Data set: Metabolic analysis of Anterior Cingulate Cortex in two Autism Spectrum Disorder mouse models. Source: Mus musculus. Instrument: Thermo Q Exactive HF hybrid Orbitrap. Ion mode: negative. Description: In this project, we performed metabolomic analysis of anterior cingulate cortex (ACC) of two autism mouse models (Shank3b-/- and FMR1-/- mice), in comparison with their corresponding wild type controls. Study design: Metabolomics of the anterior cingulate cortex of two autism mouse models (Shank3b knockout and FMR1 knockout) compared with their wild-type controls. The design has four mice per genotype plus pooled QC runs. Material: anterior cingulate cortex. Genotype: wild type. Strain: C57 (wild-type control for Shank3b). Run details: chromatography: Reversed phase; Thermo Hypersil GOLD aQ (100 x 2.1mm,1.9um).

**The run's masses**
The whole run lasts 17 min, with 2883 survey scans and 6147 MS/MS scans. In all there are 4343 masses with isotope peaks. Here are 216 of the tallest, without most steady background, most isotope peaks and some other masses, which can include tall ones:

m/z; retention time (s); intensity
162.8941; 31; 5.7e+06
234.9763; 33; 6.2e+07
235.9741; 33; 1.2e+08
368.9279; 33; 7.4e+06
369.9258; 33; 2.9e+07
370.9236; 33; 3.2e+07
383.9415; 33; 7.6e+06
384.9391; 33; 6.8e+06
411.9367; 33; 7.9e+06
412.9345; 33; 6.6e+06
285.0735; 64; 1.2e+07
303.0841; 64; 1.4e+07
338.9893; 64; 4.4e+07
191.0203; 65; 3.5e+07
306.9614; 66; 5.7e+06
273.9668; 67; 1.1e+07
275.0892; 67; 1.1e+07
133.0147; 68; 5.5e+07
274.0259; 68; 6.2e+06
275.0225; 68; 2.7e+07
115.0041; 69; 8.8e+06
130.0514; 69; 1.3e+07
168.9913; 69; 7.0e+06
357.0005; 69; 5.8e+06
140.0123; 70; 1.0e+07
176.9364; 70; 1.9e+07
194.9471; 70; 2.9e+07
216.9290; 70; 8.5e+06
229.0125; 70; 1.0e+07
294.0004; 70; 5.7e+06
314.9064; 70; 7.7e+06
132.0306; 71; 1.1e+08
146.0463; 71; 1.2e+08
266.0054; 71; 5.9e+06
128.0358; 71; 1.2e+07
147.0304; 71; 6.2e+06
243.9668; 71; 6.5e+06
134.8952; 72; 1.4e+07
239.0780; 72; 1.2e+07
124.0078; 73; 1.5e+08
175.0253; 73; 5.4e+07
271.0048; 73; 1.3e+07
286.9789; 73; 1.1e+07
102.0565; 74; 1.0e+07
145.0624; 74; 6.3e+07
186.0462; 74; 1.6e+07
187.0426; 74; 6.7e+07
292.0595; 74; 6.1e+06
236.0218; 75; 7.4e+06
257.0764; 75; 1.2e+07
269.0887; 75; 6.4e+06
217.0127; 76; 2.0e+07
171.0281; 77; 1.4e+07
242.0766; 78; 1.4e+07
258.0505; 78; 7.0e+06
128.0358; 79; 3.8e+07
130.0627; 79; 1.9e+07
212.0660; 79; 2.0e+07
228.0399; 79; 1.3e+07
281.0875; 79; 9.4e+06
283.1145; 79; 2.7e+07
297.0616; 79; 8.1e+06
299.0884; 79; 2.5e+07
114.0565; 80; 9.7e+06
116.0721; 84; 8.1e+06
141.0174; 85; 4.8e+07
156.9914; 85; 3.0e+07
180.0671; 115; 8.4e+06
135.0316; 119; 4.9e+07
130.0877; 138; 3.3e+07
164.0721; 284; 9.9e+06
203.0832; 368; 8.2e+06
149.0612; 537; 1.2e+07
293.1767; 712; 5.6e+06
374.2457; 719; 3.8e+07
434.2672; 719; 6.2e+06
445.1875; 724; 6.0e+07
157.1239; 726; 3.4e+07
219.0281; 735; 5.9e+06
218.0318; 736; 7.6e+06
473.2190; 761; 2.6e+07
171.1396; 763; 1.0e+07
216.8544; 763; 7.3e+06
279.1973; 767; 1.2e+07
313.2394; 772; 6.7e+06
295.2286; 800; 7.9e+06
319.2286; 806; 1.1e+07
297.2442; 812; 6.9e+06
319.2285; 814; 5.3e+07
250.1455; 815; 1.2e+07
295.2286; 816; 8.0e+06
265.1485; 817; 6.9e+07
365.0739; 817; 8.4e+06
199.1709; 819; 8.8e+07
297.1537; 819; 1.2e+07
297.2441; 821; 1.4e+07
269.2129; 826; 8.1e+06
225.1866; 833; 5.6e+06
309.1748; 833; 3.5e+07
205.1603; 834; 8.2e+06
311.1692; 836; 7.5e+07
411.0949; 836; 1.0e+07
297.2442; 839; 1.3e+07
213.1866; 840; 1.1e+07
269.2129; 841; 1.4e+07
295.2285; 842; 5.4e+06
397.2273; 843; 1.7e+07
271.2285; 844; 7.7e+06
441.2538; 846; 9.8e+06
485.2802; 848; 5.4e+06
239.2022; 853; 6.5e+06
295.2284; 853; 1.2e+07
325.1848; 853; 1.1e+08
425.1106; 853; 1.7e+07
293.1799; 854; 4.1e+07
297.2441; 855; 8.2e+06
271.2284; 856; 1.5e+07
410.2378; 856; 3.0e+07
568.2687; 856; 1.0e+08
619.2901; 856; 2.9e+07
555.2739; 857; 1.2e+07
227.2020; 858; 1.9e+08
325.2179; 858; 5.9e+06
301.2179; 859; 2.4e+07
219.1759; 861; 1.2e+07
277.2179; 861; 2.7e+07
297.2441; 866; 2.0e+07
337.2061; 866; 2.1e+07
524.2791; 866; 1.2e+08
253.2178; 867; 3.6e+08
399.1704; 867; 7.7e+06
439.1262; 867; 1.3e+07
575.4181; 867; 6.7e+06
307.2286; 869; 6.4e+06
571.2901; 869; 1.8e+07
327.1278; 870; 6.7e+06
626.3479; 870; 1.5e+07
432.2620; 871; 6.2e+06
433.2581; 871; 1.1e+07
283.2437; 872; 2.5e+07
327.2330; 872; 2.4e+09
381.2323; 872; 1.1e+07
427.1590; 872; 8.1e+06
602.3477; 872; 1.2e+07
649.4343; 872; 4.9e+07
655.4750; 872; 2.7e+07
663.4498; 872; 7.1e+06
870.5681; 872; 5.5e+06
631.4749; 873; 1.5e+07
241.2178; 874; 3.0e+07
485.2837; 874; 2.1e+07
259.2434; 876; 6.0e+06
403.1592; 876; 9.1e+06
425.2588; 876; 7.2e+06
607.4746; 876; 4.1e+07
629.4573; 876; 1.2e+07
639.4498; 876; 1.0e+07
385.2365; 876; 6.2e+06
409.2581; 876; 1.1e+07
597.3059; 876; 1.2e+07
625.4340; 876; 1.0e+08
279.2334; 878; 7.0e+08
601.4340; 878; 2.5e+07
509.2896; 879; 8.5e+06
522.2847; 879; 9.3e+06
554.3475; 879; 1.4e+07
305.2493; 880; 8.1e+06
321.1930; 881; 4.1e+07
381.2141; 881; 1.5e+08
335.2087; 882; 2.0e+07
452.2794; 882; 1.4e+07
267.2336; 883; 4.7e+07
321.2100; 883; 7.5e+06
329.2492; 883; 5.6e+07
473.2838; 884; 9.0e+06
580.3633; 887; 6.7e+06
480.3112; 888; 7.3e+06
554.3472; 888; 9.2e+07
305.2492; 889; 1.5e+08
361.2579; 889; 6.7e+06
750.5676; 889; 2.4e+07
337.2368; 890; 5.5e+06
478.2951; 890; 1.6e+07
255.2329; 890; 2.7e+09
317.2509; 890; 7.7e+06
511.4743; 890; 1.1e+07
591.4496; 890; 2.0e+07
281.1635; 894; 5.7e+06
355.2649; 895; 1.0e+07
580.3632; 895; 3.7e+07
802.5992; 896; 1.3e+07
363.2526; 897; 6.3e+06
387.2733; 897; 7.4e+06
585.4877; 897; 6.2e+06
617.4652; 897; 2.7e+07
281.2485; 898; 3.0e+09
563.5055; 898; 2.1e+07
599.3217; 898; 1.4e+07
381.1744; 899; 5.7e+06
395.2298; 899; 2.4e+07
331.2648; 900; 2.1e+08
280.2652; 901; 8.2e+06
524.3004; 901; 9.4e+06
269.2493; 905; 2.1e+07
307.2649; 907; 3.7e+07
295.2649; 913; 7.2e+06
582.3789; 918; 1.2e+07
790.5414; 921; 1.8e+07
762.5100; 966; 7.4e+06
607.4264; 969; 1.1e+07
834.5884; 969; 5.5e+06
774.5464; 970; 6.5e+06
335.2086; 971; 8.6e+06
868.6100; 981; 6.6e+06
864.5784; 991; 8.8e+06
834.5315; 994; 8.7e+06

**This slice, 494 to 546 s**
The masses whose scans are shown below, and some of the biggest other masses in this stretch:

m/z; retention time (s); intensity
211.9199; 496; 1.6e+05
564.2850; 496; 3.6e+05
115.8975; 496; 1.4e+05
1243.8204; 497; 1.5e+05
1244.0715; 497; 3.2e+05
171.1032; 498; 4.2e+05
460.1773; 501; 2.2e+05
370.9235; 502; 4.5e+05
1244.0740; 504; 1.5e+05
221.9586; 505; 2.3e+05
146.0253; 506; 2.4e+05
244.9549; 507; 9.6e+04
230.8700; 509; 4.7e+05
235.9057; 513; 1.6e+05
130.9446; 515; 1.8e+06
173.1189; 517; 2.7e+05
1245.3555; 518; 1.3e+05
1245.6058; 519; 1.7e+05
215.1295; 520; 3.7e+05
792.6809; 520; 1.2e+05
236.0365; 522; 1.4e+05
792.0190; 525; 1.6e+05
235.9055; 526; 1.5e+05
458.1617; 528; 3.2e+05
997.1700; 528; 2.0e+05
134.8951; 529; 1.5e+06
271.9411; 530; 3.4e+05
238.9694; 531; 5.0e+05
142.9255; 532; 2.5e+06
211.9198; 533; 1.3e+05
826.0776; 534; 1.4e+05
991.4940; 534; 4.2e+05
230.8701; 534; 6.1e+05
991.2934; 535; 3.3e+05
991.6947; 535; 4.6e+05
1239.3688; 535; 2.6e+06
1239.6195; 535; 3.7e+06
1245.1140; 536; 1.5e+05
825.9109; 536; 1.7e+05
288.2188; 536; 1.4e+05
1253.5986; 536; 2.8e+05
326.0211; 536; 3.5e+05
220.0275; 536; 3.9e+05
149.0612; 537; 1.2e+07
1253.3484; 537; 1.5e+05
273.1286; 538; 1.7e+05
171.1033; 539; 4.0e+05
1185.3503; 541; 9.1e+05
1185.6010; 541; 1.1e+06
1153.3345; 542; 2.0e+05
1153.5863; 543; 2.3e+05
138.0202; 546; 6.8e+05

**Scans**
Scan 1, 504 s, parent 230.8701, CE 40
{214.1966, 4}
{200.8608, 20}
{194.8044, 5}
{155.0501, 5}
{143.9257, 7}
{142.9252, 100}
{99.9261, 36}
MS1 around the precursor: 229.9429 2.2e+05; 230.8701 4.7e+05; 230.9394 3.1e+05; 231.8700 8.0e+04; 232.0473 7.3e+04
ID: Reads as inorganic or metal-containing ion. (p = 0.80)

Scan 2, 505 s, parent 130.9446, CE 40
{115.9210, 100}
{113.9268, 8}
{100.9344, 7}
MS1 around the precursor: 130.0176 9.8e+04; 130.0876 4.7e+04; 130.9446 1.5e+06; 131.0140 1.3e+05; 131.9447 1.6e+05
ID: Reads as inorganic or metal-containing ion. (p = 0.80)

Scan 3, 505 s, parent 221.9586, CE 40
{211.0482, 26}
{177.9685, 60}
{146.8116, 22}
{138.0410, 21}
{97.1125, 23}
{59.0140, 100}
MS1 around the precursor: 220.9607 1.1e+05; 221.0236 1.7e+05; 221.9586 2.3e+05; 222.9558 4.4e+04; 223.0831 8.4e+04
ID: Mass differences fit CO2 to 177.9685. No formula scored well. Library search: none.

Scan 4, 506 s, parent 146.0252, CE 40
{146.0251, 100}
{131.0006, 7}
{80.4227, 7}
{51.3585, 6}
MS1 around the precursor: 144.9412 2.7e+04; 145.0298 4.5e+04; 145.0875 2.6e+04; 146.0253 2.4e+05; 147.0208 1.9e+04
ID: Best ion formula, uncertain: C8H4NO2-. A better scan would help confirm this.

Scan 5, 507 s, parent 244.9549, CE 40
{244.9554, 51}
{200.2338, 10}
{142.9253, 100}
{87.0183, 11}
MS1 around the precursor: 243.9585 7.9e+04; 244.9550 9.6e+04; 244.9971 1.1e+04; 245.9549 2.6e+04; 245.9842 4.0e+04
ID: Reads as inorganic or metal-containing ion. A better scan would help confirm this. (p = 0.78)

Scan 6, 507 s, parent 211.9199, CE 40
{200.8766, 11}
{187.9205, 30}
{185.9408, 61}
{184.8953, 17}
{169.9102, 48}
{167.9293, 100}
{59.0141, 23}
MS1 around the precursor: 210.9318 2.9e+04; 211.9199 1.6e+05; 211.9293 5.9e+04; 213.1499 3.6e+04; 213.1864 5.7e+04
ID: Reads as inorganic or metal-containing ion. (p = 0.80)

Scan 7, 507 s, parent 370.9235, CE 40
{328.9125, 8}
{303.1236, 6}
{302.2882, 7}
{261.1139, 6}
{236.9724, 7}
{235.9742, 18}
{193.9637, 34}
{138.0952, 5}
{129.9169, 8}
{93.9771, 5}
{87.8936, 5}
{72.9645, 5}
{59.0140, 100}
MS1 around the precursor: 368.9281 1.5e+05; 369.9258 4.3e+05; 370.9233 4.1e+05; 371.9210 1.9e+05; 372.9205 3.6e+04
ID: Reads as inorganic or metal-containing ion. (p = 0.80)

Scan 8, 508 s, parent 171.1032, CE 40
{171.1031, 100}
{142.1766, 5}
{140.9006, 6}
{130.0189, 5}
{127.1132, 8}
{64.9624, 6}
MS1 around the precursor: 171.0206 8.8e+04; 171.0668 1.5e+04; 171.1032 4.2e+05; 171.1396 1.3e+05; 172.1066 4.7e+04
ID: Best ion formula, uncertain: C9H15O3-.

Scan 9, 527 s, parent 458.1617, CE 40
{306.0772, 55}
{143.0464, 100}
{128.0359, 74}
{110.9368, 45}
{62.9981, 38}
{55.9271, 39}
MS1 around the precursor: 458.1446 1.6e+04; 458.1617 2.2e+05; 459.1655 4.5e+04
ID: Best ion formula, uncertain: C27H24NO6-. Some main peaks are unassigned, so the spectrum may be mixed.

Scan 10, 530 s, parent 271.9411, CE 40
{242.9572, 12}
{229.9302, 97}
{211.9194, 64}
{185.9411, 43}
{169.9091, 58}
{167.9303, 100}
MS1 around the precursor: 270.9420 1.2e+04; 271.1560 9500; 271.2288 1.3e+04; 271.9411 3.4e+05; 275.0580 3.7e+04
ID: Reads as inorganic or metal-containing ion. (p = 0.80)

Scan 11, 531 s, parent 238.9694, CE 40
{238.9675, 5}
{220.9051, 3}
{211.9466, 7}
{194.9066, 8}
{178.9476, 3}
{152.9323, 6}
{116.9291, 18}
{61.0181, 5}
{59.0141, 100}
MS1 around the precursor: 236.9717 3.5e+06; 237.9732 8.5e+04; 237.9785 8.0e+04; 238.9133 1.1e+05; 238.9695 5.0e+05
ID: Tentative formulas, best first: C6H7O6S2-, score 0.56. Top candidate: [M-H]- of C6H8O6S2. Assuming C6H7O6S2-: fragments: 152.9323 C2HO4S2-, 59.0141 C2H3O2-. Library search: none.

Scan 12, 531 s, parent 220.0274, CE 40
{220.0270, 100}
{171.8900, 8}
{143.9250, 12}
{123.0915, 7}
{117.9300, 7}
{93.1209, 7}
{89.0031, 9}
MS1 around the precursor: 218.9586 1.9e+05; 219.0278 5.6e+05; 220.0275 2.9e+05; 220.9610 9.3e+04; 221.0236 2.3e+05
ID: Reads as inorganic or metal-containing ion. A better scan would help confirm this. (p = 0.78)

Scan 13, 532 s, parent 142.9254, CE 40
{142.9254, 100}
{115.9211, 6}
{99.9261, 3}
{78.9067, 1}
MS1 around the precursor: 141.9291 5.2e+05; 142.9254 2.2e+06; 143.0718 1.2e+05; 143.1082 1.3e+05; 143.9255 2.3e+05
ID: Best ion formula, uncertain: C3BrN2-. A better scan would help confirm this.

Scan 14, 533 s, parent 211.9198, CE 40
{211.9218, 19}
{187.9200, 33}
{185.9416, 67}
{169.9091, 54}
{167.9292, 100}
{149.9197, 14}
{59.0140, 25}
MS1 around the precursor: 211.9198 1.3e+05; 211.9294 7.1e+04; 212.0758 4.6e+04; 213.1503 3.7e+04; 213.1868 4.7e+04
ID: Reads as inorganic or metal-containing ion. (p = 0.80)

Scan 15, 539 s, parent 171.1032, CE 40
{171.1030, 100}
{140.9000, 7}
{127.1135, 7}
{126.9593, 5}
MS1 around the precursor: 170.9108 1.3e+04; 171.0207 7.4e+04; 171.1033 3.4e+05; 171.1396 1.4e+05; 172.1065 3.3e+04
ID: The ion is C9H15O3-.

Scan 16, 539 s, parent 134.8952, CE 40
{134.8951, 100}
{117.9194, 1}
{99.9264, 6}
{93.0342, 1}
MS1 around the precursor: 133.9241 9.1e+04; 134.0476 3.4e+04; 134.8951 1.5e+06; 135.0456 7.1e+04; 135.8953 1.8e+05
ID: Reads as inorganic or metal-containing ion. A better scan would help confirm this. (p = 0.76)

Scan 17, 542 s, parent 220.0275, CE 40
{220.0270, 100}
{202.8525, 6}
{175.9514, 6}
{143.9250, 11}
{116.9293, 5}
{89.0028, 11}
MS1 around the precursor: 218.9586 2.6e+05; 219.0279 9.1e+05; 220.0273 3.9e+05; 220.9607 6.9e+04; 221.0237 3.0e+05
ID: Reads as inorganic or metal-containing ion. (p = 0.65)

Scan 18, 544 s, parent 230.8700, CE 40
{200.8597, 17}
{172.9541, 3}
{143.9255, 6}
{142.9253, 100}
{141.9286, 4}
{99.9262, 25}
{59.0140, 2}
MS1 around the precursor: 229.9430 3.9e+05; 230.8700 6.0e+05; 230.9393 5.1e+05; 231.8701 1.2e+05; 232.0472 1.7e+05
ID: Reads as inorganic or metal-containing ion. (p = 0.80) The spectrum may be mixed.

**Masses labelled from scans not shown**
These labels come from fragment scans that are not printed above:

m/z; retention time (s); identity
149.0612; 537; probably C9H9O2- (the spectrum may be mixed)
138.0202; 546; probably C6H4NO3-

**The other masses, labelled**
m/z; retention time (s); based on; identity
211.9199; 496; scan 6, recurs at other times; probably an inorganic or metal-containing ion (perhaps background, or a peak's tail)
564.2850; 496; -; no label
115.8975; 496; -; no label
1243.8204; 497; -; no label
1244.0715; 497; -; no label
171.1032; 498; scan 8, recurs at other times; tentatively C9H15O3- (perhaps background, or a peak's tail)
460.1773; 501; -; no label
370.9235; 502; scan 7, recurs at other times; probably an inorganic or metal-containing ion (perhaps background, or a peak's tail)
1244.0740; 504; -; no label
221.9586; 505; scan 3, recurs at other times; no label (perhaps background, or a peak's tail)
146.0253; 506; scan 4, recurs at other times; tentatively C8H4NO2- (perhaps background, or a peak's tail)
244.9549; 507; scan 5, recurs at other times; probably an inorganic or metal-containing ion (perhaps background, or a peak's tail)
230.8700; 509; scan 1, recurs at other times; probably an inorganic or metal-containing ion (perhaps background, or a peak's tail)
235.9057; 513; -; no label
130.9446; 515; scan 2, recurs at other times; probably an inorganic or metal-containing ion (perhaps background, or a peak's tail)
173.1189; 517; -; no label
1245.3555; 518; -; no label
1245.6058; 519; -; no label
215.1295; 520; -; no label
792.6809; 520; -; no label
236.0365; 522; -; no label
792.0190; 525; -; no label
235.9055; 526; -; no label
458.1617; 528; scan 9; tentatively C27H24NO6- (the spectrum may be mixed)
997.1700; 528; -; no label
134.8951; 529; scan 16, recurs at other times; probably an inorganic or metal-containing ion (perhaps background, or a peak's tail)
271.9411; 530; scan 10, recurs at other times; probably an inorganic or metal-containing ion (perhaps background, or a peak's tail)
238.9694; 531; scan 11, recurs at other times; no label (perhaps background, or a peak's tail)
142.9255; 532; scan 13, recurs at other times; tentatively C3BrN2- (perhaps background, or a peak's tail)
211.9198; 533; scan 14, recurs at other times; probably an inorganic or metal-containing ion (perhaps background, or a peak's tail)
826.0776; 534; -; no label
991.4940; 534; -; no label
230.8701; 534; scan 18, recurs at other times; probably an inorganic or metal-containing ion (perhaps background, or a peak's tail)
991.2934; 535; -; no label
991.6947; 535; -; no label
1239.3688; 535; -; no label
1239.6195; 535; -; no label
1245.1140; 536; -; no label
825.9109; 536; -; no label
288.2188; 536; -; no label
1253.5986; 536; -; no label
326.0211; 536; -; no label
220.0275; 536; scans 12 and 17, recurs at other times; probably an inorganic or metal-containing ion (perhaps background, or a peak's tail)
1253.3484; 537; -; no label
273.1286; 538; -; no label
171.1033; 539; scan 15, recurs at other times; probably C9H15O3- (perhaps background, or a peak's tail)
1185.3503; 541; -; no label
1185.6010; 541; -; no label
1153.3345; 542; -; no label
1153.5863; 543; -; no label